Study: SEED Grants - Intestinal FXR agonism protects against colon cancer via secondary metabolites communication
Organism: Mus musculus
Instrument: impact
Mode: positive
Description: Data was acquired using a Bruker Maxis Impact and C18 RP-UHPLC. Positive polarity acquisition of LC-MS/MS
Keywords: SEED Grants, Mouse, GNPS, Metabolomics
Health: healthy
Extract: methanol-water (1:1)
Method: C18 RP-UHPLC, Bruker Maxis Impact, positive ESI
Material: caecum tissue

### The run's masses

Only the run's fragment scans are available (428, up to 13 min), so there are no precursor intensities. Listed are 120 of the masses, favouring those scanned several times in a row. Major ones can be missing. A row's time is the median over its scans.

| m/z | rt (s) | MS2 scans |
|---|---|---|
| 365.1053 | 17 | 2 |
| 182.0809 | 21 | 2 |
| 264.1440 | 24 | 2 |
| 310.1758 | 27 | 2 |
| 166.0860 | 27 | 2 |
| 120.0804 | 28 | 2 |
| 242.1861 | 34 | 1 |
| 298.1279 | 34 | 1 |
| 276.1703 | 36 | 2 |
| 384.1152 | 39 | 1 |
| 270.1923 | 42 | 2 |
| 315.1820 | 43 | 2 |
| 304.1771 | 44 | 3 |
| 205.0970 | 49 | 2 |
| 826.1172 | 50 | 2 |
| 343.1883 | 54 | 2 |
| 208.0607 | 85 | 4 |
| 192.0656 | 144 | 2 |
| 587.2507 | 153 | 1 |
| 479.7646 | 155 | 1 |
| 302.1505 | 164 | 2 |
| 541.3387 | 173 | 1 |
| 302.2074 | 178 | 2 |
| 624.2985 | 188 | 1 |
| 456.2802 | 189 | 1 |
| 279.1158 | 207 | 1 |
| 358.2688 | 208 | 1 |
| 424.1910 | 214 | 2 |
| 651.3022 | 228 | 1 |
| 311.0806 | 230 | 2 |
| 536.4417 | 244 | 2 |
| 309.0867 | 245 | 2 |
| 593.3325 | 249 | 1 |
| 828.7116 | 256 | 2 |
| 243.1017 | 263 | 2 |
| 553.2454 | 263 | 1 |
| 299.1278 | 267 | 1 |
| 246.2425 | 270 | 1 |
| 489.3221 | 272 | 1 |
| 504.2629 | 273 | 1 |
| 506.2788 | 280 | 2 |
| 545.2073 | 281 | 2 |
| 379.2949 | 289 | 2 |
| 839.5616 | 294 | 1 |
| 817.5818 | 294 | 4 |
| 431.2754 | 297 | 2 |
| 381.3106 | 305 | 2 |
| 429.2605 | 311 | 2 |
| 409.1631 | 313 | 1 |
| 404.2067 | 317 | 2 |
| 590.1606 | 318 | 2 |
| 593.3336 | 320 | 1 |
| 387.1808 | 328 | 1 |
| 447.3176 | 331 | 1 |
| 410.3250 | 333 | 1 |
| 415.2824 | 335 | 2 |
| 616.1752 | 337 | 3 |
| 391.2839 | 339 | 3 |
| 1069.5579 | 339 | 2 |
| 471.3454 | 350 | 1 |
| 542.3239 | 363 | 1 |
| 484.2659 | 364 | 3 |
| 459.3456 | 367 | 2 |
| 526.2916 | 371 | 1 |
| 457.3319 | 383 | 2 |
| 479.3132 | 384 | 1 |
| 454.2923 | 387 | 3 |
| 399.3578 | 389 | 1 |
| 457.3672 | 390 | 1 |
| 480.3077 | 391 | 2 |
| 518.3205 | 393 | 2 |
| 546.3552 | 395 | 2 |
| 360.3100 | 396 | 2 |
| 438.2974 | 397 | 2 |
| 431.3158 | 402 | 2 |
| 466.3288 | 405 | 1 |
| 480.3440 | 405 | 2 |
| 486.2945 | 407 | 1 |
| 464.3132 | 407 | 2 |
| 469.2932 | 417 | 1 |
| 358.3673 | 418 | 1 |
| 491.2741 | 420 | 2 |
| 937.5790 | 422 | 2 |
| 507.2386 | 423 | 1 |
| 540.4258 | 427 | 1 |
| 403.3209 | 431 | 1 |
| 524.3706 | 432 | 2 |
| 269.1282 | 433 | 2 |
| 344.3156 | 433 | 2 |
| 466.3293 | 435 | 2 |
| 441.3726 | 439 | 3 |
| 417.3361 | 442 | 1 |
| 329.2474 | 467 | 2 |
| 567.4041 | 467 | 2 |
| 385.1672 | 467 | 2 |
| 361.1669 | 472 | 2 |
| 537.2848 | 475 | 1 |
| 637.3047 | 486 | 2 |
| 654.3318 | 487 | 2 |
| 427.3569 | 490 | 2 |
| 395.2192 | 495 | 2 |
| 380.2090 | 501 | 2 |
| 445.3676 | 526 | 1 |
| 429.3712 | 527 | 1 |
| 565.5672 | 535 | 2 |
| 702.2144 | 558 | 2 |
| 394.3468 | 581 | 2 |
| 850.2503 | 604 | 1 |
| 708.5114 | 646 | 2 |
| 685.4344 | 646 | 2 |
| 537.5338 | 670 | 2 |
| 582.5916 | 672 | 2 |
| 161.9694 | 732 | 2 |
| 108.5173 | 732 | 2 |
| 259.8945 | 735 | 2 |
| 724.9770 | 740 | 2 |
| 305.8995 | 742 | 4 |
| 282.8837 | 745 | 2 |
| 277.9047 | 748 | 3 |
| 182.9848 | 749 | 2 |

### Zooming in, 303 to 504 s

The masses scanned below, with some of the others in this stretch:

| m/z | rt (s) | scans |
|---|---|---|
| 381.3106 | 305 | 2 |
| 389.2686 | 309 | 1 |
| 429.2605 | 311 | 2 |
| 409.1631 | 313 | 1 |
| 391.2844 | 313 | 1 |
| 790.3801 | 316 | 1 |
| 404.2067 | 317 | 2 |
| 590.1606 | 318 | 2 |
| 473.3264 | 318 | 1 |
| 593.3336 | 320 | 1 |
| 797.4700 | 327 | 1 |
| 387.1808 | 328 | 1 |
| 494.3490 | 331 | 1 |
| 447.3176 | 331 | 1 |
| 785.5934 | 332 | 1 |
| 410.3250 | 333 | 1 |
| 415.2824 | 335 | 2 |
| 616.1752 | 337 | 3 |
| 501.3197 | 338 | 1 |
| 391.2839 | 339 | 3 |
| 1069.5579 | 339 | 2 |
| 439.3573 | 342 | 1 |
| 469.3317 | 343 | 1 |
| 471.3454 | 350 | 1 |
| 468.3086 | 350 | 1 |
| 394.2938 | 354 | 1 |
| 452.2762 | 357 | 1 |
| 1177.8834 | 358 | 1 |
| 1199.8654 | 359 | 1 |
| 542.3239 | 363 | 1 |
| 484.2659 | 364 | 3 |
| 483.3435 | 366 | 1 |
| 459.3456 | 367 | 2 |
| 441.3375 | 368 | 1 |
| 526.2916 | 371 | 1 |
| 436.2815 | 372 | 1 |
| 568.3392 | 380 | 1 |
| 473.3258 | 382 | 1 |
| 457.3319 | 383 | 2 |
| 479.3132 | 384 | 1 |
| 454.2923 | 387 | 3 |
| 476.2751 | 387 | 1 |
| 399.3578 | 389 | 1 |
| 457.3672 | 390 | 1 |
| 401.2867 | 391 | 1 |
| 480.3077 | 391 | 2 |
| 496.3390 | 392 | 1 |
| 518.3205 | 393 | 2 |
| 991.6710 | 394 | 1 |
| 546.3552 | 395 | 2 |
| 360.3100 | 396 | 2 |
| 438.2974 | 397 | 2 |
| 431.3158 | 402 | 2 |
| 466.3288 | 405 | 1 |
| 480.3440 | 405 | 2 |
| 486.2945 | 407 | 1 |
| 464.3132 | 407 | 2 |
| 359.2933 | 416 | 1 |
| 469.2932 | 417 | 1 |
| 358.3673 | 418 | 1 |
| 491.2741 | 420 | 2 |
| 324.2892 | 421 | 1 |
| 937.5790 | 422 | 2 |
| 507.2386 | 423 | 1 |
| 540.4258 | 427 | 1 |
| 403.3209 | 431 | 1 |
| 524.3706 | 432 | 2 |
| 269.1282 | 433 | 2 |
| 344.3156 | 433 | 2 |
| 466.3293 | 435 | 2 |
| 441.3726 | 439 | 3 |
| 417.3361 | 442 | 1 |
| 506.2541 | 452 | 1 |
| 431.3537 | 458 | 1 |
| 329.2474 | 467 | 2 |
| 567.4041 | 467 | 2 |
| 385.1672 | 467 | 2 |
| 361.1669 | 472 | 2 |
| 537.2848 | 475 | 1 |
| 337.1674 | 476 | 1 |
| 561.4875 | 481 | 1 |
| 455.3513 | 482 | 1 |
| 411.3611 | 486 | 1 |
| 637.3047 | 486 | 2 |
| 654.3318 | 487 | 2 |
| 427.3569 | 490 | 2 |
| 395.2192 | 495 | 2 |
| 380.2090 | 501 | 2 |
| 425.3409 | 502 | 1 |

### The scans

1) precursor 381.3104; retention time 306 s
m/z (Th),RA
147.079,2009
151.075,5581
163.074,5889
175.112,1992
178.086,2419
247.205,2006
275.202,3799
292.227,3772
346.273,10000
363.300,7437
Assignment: Best ion formula, uncertain: C22H41N2O3+. (p = 0.55).
Peak assignments:
- m/z 147.079 C10H11O+
- m/z 151.075 C9H11O2+
- m/z 163.074 C10H11O2+
- m/z 175.112 C12H15O+
- m/z 178.086 C10H12NO2+
- m/z 247.205 C17H27O+ loss of C5H14N2O2
- m/z 292.227 C18H30NO2+ loss of C4H11NO
- m/z 346.273 C22H36NO2+ loss of H2O + NH3
- m/z 363.300 C22H39N2O2+ loss of H2O

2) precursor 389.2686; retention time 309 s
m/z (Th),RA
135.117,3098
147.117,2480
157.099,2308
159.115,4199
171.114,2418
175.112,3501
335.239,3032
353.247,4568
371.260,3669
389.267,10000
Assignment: Composition C24H37O4+; not identified further.

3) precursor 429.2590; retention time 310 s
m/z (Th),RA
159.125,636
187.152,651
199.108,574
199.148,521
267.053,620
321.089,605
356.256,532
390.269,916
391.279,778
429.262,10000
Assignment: Best ion formula, uncertain: C24H38NaO5+. This scan alone may not settle the call.

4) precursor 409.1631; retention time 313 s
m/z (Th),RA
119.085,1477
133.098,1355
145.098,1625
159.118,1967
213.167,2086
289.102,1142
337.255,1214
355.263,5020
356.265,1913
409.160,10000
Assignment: Best ion formula, uncertain: C22H26NaO6+. This scan alone may not settle the call.

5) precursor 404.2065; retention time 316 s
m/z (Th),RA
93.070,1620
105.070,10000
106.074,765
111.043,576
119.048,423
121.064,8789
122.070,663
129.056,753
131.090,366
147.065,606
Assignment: Ion C22H30NO6+, likely [M+NH4]+ of C22H26O6; structure open. (p = 0.99).
Peak assignments:
- m/z 93.070 C7H9+
- m/z 105.070 C8H9+
- m/z 111.043 C6H7O2+
- m/z 119.048 C8H7O+
- m/z 121.064 C8H9O+
- m/z 147.065 C6H11O4+
Structure candidates for C22H26O6 [M+NH4]+, most likely first:
- Cc1ccc(C2OC3COC(c4ccc(C)cc4)OC3C(C(O)CO)O2)cc1 (46%)
- Cc1ccc(C2OCC(C(O)C(O)C3COC(c4ccc(C)cc4)O3)O2)cc1 (8%)
- Cc1ccccc1C1OC2COC(c3ccccc3C)OC2C(C(O)CO)O1 (5%)
- Cc1ccc(C2OCC(C3OC(c4ccc(C)cc4)OC3C(O)CO)O2)cc1 (5%)
- something else (36%)

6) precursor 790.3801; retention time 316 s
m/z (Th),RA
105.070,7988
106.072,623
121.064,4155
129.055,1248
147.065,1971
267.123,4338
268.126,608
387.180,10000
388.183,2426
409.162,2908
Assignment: Appears at about the same time as scan 5, and together they fit one molecule, C22H26O6, as [M+NH4]+ there and [2M+NH4]+ here. The ion is then C44H56NO12+.
Peak assignments:
- m/z 105.070 C8H9+
- m/z 121.064 C8H9O+
- m/z 129.055 C6H9O3+
- m/z 147.065 C6H11O4+
- m/z 267.123 C14H19O5+
- m/z 387.180 C22H27O6+

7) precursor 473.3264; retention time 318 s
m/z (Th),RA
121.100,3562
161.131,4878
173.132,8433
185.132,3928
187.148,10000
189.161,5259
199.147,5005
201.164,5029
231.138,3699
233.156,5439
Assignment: Ion C29H45O5+, likely [M+H]+ of C29H44O5; structure open. (p = 0.84).
Peak assignments:
- m/z 161.131 C12H17+
- m/z 173.132 C13H17+
- m/z 185.132 C14H17+
- m/z 187.148 C14H19+
- m/z 199.147 C15H19+
- m/z 201.164 C15H21+
- m/z 231.138 C15H19O2+

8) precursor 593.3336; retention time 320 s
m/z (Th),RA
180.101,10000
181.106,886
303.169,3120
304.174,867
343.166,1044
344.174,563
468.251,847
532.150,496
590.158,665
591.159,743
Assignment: Tentatively Urobilinogen, CCC1=C(C)C(Cc2[nH]c(Cc3[nH]c(CC4NC(=O)C(C)=C4CC)c(C)c3CCC(=O)O)c(CCC(=O)O)c2C)NC1=O (C33H44N4O6, [M+H]+). (p = 0.64). Likely class: Tetrapyrroles and derivatives.
Peak assignments:
- m/z 180.101 C10H14NO2+
- m/z 303.169 C17H23N2O3+
- m/z 343.166 C22H21N3O+•
- m/z 344.174 C22H22N3O+
Structure candidates for C33H44N4O6 [M+H]+, most likely first:
- Urobilinogen, CCC1=C(C)C(Cc2[nH]c(Cc3[nH]c(CC4NC(=O)C(C)=C4CC)c(C)c3CCC(=O)O)c(CCC(=O)O)c2C)NC1=O (64%)
- CCC1=C(C)C(Cc2[nH]c(Cc3[nH]c(CC4NC(=O)C(CC)=C4C)c(C)c3CCC(=O)O)c(CCC(=O)O)c2C)NC1=O (6%)
- something else (30%)

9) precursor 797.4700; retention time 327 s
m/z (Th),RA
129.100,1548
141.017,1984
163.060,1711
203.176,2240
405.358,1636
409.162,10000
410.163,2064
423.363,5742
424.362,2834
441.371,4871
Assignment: Unknown.

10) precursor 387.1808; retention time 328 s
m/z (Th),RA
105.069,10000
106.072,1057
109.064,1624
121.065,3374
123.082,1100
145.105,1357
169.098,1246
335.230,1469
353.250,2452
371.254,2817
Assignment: Best ion formula, uncertain: C22H27O6+. (p = 0.59).
Peak assignments:
- m/z 105.069 C8H9+
- m/z 109.064 C7H9O+
- m/z 121.065 C8H9O+
Structure candidates for C22H26O6 [M+H]+, most likely first:
- Cc1ccc(C2OC3COC(c4ccc(C)cc4)OC3C(C(O)CO)O2)cc1 (47%)
- something else (53%)

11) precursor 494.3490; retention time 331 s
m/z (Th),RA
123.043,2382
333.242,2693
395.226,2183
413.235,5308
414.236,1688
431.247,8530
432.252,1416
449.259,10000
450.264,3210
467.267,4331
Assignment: Best ion formula, uncertain: C28H48NO6+. This scan alone may not settle the call. Some main peaks are unassigned, so the spectrum may be mixed.

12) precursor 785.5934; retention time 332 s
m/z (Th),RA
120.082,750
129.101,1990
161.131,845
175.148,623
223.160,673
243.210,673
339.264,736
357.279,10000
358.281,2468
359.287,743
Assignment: Unknown.

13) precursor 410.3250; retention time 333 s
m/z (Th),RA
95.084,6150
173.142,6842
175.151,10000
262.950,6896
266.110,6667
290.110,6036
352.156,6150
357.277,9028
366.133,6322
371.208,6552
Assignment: Best ion formula, uncertain: C24H44NO4+. This scan alone may not settle the call.

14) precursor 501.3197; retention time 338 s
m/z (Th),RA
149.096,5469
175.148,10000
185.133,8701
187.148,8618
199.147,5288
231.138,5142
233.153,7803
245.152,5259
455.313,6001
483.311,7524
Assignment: Composition C30H45O6+; not identified further. (p = 1.00).
Peak assignments:
- m/z 149.096 C10H13O+
- m/z 175.148 C13H19+
- m/z 185.133 C14H17+
- m/z 187.148 C14H19+
- m/z 199.147 C15H19+
- m/z 231.138 C15H19O2+
- m/z 233.153 C15H21O2+
- m/z 483.311 C30H43O5+ loss of H2O

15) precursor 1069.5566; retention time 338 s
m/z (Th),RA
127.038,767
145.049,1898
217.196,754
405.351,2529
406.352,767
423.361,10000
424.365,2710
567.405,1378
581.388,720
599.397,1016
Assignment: [M+H]+ of C54H84O21; probably Soyasaponin bg, CC1=C(O)C(=O)CC(OC2CC(C)(C)CC3C4=CCC5C6(C)CCC(OC7OC(C(=O)O)C(O)C(O)C7OC7OC(CO)C(O)C(O)C7OC7OC(C)C(O)C(O)C7O)C(C)(CO)C6CCC5(C)C4(C)CCC23C)O1 or a near isomer. (p = 0.71).
Peak assignments:
- m/z 127.038 C6H7O3+
- m/z 145.049 C6H9O4+
- m/z 405.351 C30H45+
- m/z 423.361 C30H47O+
- m/z 599.397 C29H59O12+

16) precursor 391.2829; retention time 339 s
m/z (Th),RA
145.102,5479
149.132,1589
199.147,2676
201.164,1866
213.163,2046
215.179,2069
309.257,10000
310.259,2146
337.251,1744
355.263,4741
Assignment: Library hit: 12-Ketolithocholic acid; C24H38O4; [M+H]+; CC(CCC(=O)O)C1CCC2C3CCC4CC(O)CCC4(C)C3CC(=O)C12C. (Lipids and lipid-like molecules / Steroids and steroid derivatives).
Peak assignments:
- m/z 145.102 C11H13+
- m/z 149.132 C11H17+
- m/z 199.147 C15H19+ loss of C9H20O4
- m/z 201.164 C15H21+ loss of C9H18O4
- m/z 213.163 C16H21+ loss of C8H18O4
- m/z 215.179 C16H23+ loss of C8H16O4
- m/z 309.257 C23H33+
- m/z 355.263 C24H35O2+ loss of 2 H2O

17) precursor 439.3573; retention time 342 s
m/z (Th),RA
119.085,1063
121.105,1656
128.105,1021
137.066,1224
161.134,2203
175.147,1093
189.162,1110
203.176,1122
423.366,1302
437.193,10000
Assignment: Composition C30H47O2+; not identified further. This scan alone may not settle the call. Some main peaks are unassigned, so the spectrum may be mixed.

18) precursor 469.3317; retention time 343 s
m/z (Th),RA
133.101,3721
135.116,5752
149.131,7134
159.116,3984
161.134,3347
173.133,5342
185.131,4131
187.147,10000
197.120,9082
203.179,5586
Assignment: Composition C30H45O4+; not identified further. (p = 0.99).
Peak assignments:
- m/z 133.101 C10H13+
- m/z 135.116 C10H15+
- m/z 149.131 C11H17+
- m/z 159.116 C12H15+
- m/z 173.133 C13H17+
- m/z 185.131 C14H17+
- m/z 187.147 C14H19+
- m/z 203.179 C15H23+

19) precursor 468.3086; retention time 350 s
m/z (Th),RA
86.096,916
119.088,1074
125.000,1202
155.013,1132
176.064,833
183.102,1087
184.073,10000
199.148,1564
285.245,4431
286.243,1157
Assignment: Best ion formula, uncertain: C22H47NO7P+. (p = 0.84). Likely class: Glycerophospholipids.
Peak assignments:
- m/z 86.096 C5H12N+
- m/z 125.000 C2H6O4P+
- m/z 183.102 C10H15O3+
- m/z 184.073 C5H15NO4P+
- m/z 199.148 C15H19+
- m/z 285.245 C20H31N+•

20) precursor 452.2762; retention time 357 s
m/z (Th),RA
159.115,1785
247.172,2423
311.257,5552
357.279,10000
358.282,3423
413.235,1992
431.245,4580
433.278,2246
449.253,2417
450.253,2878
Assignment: LPE 16:1, C21H42NO7P, [M+H]+; lysophosphatidylethanolamine by its class-specific fragments. The chain is known only by its carbons and double bonds.
Peak assignments:
- m/z 311.257 C19H35O3+ loss of C2H8NO4P

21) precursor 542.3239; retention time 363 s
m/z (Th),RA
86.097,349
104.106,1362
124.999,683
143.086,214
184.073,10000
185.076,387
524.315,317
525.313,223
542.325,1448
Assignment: Lipid: LPC 20:5 (C28H48NO7P, [M+H]+). The chain is known only by its carbons and double bonds.
Peak assignments:
- m/z 124.999 C2H6O4P+
- m/z 184.073 C5H15NO4P+
- m/z 542.325 precursor

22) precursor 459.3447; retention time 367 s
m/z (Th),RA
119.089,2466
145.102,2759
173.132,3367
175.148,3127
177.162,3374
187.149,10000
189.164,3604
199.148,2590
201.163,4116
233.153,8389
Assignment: Ion C29H47O4+, likely [M+H]+ of C29H46O4; structure open. (p = 0.96). Likely class: Prenol lipids.
Peak assignments:
- m/z 145.102 C11H13+
- m/z 173.132 C13H17+
- m/z 175.148 C13H19+
- m/z 187.149 C14H19+
- m/z 189.164 C14H21+
- m/z 199.148 C15H19+
- m/z 201.163 C15H21+
- m/z 233.153 C15H21O2+

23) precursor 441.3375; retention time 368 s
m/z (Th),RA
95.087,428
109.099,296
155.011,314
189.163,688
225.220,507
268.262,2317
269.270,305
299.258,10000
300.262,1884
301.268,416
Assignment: Best ion formula, uncertain: C29H45O3+. This scan alone may not settle the call. (p = 0.89).
Peak assignments:
- m/z 189.163 C14H21+
- m/z 299.258 C18H35O3+ loss of C11H10

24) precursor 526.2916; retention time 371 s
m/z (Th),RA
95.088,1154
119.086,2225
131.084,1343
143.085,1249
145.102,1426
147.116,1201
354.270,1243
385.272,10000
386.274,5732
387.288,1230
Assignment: Fragments are those of a lysophosphatidylethanolamine. Mass fits LPE 22:6, C27H44NO7P, as [M+H]+.
Peak assignments:
- m/z 119.086 C9H11+
- m/z 143.085 C11H11+
- m/z 147.116 C11H15+
- m/z 387.288 C25H39O3+ loss of C2H6NO4P

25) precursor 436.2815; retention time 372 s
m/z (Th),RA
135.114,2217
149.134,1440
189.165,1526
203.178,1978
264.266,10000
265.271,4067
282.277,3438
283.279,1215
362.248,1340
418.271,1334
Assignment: Best ion formula, uncertain: C21H43NO6P+.

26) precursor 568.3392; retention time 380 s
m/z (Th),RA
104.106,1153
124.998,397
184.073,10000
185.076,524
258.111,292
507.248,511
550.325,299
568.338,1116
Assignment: [M+H]+ of LPC 22:6, C30H50NO7P (rule-based lipid annotation). Double-bond position and branching are not determined.
Peak assignments:
- m/z 104.106 C5H14NO+
- m/z 184.073 C5H15NO4P+
- m/z 568.338 precursor

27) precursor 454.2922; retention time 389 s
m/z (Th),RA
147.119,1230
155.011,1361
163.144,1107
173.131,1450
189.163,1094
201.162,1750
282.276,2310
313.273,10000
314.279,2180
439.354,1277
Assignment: Level 3: LPE 16:0 | C21H44NO7P | [M+H]+. Branching and the place of the chain on the backbone are not determined.
Peak assignments:
- m/z 155.011 C3H8O5P+
- m/z 173.131 C13H17+
- m/z 189.163 C14H21+
- m/z 313.273 C19H37O3+ loss of C2H8NO4P

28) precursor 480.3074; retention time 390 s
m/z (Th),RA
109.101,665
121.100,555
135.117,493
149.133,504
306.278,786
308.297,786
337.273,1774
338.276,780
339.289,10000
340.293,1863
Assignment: LPE 18:1, C23H46NO7P, [M+H]+; lysophosphatidylethanolamine by its class-specific fragments.
Peak assignments:
- m/z 109.101 C8H13+
- m/z 121.100 C9H13+
- m/z 135.117 C10H15+
- m/z 306.278 C20H36NO+
- m/z 337.273 C21H37O3+
- m/z 339.289 C21H39O3+ loss of C2H8NO4P

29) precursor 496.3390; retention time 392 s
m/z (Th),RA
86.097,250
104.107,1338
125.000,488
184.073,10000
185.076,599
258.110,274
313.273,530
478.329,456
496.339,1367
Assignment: Level 3: LPC 16:0 | C24H50NO7P | [M+H]+. Branching and the place of the chain on the backbone are not determined.
Peak assignments:
- m/z 104.107 C5H14NO+
- m/z 125.000 C2H6O4P+
- m/z 184.073 C5H15NO4P+
- m/z 313.273 C19H37O3+ loss of C5H14NO4P
- m/z 478.329 C24H49NO6P+ loss of H2O
- m/z 496.339 precursor

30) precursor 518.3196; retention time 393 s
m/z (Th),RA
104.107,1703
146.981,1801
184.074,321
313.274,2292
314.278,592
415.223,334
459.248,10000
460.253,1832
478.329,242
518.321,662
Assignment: Appears at about the same time as scan 29, and together they fit one molecule, C24H50NO7P, as [M+H]+ there and [M+Na]+ here. Lipid LPC 16:0 (C24H50NO7P, [M+Na]+); chains and positions are not fixed. (p = 0.96).
Peak assignments:
- m/z 104.107 C5H14NO+
- m/z 146.981 C2H5NaO4P+
- m/z 313.274 C19H37O3+
- m/z 459.248 C21H41NaO7P+ loss of C3H9N
- m/z 518.321 precursor

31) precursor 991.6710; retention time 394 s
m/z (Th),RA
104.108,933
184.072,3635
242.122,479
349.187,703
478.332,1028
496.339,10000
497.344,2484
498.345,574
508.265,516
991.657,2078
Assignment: Comes out with scan 29, and the two masses fit one molecule, C24H50NO7P, as [M+H]+ there and [2M+H]+ here. The ion is then C48H101N2O14P2+.
Peak assignments:
- m/z 104.108 C5H14NO+
- m/z 349.187 C15H30N2O5P+
- m/z 478.332 C31H44NO3+
- m/z 496.339 C24H51NO7P+
- m/z 508.265 C23H43NO9P+

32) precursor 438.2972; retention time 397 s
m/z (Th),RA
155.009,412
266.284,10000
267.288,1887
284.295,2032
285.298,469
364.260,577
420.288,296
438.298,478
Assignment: [M+H]+ of LPE O-16:1, C21H44NO6P; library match, given at the level the spectrum supports. Class: ether lysophosphatidylethanolamine.
Peak assignments:
- m/z 155.009 C3H8O5P+
- m/z 266.284 C18H36N+ loss of C3H9O6P
- m/z 284.295 C18H38NO+ loss of C3H7O5P
- m/z 364.260 C18H39NO4P+ loss of C3H6O2
- m/z 420.288 C21H43NO5P+ loss of H2O
- m/z 438.298 precursor

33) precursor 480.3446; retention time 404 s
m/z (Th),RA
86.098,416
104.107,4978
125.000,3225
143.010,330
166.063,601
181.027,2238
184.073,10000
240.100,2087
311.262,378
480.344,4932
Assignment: Ion C24H51NO6P+, likely [M+H]+ of C24H50NO6P; structure open. (p = 0.99). Likely class: Glycerophospholipids.
Peak assignments:
- m/z 104.107 C5H14NO+
- m/z 125.000 C2H6O4P+
- m/z 166.063 C5H13NO3P+
- m/z 184.073 C5H15NO4P+
- m/z 240.100 C8H19NO5P+
- m/z 480.344 precursor

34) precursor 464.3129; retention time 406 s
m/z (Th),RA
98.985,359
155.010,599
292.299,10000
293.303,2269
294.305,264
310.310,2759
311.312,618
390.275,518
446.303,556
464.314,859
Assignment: Ion C23H47NO6P+, likely [M+H]+ of C23H46NO6P; structure open. (p = 0.99). Likely class: Glycerophospholipids.
Peak assignments:
- m/z 155.010 C3H8O5P+
- m/z 292.299 C20H38N+ loss of C3H9O6P
- m/z 310.310 C20H40NO+ loss of C3H7O5P
- m/z 446.303 C23H45NO5P+ loss of H2O
- m/z 464.314 precursor
Structure candidates for C23H46NO6P [M+H]+, most likely first:
- CCCCCC=CCC=CCCCCCCCCNCCOP(=O)(O)OCC(O)CO (in silico) (14%)
- something else (86%)

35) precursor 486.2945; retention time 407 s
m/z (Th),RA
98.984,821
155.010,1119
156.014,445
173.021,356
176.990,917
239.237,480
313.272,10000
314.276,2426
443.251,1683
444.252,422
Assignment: Elutes with scan 34, and together they fit one molecule, C23H46NO6P, as [M+H]+ there and [M+Na]+ here. A weak lead: LPE O-18:2, C23H46NO6P, [M+Na]+. (p = 0.55).
Peak assignments:
- m/z 239.237 C16H31O+
- m/z 313.272 C19H37O3+ loss of C4H9NNaO3P
- m/z 443.251 C21H41NaO6P+ loss of C2H5N

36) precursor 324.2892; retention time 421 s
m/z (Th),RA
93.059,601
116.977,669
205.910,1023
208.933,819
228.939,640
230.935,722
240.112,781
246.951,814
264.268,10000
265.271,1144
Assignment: Composition C20H38NO2+; not identified further. (p = 0.97).
Peak assignments:
- m/z 264.268 C18H34N+ loss of C2H4O2

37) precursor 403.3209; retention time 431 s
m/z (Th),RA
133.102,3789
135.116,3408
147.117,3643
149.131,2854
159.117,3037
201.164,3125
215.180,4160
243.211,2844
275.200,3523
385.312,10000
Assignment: Composition C26H43O3+; not identified further. This scan alone may not settle the call.

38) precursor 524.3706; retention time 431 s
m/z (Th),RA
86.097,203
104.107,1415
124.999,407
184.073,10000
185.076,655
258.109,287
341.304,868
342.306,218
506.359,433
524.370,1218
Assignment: Fragments are those of a lysophosphatidylcholine. Mass fits LPC 18:0, C26H54NO7P, as [M+H]+.
Peak assignments:
- m/z 104.107 C5H14NO+
- m/z 124.999 C2H6O4P+
- m/z 184.073 C5H15NO4P+
- m/z 341.304 C21H41O3+ loss of C5H14NO4P
- m/z 506.359 C26H53NO6P+ loss of H2O
- m/z 524.370 precursor

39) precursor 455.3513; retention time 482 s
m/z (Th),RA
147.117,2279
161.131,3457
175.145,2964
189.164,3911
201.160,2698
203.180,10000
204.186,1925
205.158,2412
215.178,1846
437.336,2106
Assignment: Composition C30H47O3+; not identified further. (p = 1.00). Likely class: Prenol lipids.
Peak assignments:
- m/z 147.117 C11H15+
- m/z 161.131 C12H17+
- m/z 189.164 C14H21+
- m/z 203.180 C15H23+
- m/z 205.158 C14H21O+
- m/z 215.178 C16H23+
Structure candidates, most likely first:
- Hederagenin, CC1(C)CCC2(C(=O)O)CCC3(C)C(=CCC4C5(C)CCC(O)C(C)(CO)C5CCC43C)C2C1 as [M+H-H2O]+ (13%)
- oleanonic acid, CC1(C)CCC2(C(=O)O)CCC3(C)C(=CCC4C5(C)CCC(=O)C(C)(C)C5CCC43C)C2C1 as [M+H]+ (12%)
- 3-Hydroxy-11-ursen-28,13-olide, CC1CCC23CCC4(C)C5(C)CCC6C(C)(C)C(O)CCC6(C)C5C=CC4(OC2=O)C3C1C as [M+H]+ (5%)
- something else (70%)

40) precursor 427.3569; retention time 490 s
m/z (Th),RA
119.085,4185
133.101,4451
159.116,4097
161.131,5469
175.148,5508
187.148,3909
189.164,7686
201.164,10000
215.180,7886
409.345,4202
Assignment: Composition C29H47O2+; not identified further. (p = 1.00).
Peak assignments:
- m/z 119.085 C9H11+
- m/z 133.101 C10H13+
- m/z 159.116 C12H15+
- m/z 175.148 C13H19+
- m/z 187.148 C14H19+
- m/z 189.164 C14H21+
- m/z 201.164 C15H21+
- m/z 409.345 C29H45O+ loss of H2O

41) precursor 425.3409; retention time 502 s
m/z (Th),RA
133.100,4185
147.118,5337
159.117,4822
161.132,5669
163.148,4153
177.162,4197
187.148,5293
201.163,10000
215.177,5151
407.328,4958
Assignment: Composition C29H45O2+; not identified further. (p = 1.00).
Peak assignments:
- m/z 133.100 C10H13+
- m/z 159.117 C12H15+
- m/z 161.132 C12H17+
- m/z 163.148 C12H19+
- m/z 187.148 C14H19+
- m/z 201.163 C15H21+

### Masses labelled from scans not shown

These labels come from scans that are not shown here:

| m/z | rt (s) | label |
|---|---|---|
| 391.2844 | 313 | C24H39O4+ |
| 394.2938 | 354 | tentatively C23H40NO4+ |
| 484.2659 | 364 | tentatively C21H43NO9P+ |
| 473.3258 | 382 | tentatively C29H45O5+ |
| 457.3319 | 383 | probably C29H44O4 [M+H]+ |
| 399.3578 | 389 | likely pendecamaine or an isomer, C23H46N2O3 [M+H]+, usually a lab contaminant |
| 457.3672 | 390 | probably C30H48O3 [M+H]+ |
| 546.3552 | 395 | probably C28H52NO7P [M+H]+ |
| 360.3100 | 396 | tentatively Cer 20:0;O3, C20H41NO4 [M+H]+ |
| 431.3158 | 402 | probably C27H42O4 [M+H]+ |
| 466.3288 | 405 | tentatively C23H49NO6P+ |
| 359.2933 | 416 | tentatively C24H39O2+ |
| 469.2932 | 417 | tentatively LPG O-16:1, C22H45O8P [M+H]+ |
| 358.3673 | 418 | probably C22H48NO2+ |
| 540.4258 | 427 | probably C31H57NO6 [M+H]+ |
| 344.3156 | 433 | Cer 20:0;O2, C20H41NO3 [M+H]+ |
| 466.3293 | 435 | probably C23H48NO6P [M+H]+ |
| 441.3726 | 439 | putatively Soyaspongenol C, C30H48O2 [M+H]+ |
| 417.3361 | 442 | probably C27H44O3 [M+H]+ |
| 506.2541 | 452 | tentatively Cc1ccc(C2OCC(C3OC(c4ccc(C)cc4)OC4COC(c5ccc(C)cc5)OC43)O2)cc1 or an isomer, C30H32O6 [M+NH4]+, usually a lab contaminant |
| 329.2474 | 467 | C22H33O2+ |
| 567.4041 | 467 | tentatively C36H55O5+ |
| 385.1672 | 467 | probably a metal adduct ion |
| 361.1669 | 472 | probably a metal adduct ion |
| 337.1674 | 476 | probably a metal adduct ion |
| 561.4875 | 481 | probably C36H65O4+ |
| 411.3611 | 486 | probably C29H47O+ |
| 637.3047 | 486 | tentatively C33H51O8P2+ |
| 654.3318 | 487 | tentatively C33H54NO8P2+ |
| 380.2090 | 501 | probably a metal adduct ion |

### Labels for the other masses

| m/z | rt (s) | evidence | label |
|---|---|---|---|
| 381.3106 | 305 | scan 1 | tentatively C22H41N2O3+ |
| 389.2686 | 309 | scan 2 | probably C24H37O4+ |
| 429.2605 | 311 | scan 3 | tentatively C24H38NaO5+ |
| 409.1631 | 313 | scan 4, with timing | probably [M+Na]+ of the molecule that gives 404.2067 (C22H26O6) |
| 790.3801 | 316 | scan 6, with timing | probably [2M+NH4]+ of the molecule that gives 404.2067 (C22H26O6) |
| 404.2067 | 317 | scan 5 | probably C22H26O6 [M+NH4]+ |
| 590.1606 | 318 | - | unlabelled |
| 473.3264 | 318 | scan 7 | probably C29H44O5 [M+H]+ |
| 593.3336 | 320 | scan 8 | tentatively Urobilinogen, C33H44N4O6 [M+H]+ |
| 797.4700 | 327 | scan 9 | unlabelled |
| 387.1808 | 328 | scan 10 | tentatively C22H27O6+ |
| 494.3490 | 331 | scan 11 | tentatively C28H48NO6+ (the spectrum may be mixed) |
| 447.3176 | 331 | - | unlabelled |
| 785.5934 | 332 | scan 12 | unlabelled |
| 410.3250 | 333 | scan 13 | tentatively C24H44NO4+ |
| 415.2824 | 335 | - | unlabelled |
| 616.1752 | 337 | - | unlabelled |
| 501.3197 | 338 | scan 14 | C30H45O6+ |
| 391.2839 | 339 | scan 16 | putatively 12-Ketolithocholic acid, C24H38O4 [M+H]+ |
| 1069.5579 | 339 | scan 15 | likely Soyasaponin bg or an isomer, C54H84O21 [M+H]+ |
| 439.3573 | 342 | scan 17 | probably C30H47O2+ (the spectrum may be mixed) |
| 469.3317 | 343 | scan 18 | C30H45O4+ |
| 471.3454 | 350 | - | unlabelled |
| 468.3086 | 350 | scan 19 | tentatively C22H47NO7P+ |
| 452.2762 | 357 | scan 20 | LPE 16:1, C21H42NO7P [M+H]+ |
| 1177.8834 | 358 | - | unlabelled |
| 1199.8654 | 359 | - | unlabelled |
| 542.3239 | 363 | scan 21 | LPC 20:5, C28H48NO7P [M+H]+ |
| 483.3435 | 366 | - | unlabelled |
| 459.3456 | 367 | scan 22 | probably C29H46O4 [M+H]+ |
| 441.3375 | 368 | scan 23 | tentatively C29H45O3+ |
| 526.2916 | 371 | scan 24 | LPE 22:6, C27H44NO7P [M+H]+ |
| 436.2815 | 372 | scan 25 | tentatively C21H43NO6P+ |
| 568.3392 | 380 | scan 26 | LPC 22:6, C30H50NO7P [M+H]+ |
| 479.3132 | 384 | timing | probably [M+Na]+ of the molecule that gives 457.3319 (C29H44O4) |
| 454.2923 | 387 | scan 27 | LPE 16:0, C21H44NO7P [M+H]+ |
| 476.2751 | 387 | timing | probably [M+Na]+ of the molecule that gives 454.2923 (LPE 16:0) |
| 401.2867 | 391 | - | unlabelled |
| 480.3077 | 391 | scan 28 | LPE 18:1, C23H46NO7P [M+H]+ |
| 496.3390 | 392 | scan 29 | LPC 16:0, C24H50NO7P [M+H]+ |
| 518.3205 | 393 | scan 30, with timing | probably [M+Na]+ of the molecule that gives 496.3390 (LPC 16:0) |
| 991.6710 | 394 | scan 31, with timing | probably [2M+H]+ of the molecule that gives 496.3390 (LPC 16:0) |
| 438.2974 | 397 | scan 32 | putatively LPE O-16:1, C21H44NO6P [M+H]+ |
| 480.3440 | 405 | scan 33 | probably C24H50NO6P [M+H]+ |
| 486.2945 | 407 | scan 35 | tentatively LPE O-18:2, C23H46NO6P [M+Na]+ |
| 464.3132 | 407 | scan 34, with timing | probably [M+H]+ of the molecule that gives 486.2945 (tentatively LPE O-18:2) |
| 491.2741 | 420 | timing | probably [M+Na]+ of the molecule that gives 469.2932 (tentatively LPG O-16:1) |
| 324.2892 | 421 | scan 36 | C20H38NO2+ |
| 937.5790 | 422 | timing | probably [2M+H]+ of the molecule that gives 469.2932 (tentatively LPG O-16:1) |
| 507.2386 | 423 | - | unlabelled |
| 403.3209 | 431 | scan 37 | probably C26H43O3+ |
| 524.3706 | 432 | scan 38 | LPC 18:0, C26H54NO7P [M+H]+ |
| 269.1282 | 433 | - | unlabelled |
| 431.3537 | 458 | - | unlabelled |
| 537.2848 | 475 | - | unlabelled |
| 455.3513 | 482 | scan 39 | C30H47O3+ |
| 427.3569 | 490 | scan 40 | C29H47O2+ |
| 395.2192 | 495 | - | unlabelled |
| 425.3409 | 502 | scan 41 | C29H45O2+ |

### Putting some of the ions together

- At 317 s, 3 masses probably come from one molecule, C22H26O6: 404.2067 [M+NH4]+, 409.1631 [M+Na]+ and 790.3801 [2M+NH4]+.
- At 383 s, 2 masses probably come from one molecule, C29H44O4: 457.3319 [M+H]+ and 479.3132 [M+Na]+.
- At 387 s, 2 masses probably come from one molecule, LPE 16:0 (C21H44NO7P): 454.2923 [M+H]+ and 476.2751 [M+Na]+.
- At 392 s, 3 masses probably come from one molecule, LPC 16:0 (C24H50NO7P): 496.3390 [M+H]+, 518.3205 [M+Na]+ and 991.6710 [2M+H]+.
- At 407 s, 2 masses probably come from one molecule, tentatively LPE O-18:2 (C23H46NO6P): 486.2945 [M+Na]+ and 464.3132 [M+H]+.
- At 417 s, 3 masses probably come from one molecule, tentatively LPG O-16:1 (C22H45O8P): 469.2932 [M+H]+, 491.2741 [M+Na]+ and 937.5790 [2M+H]+.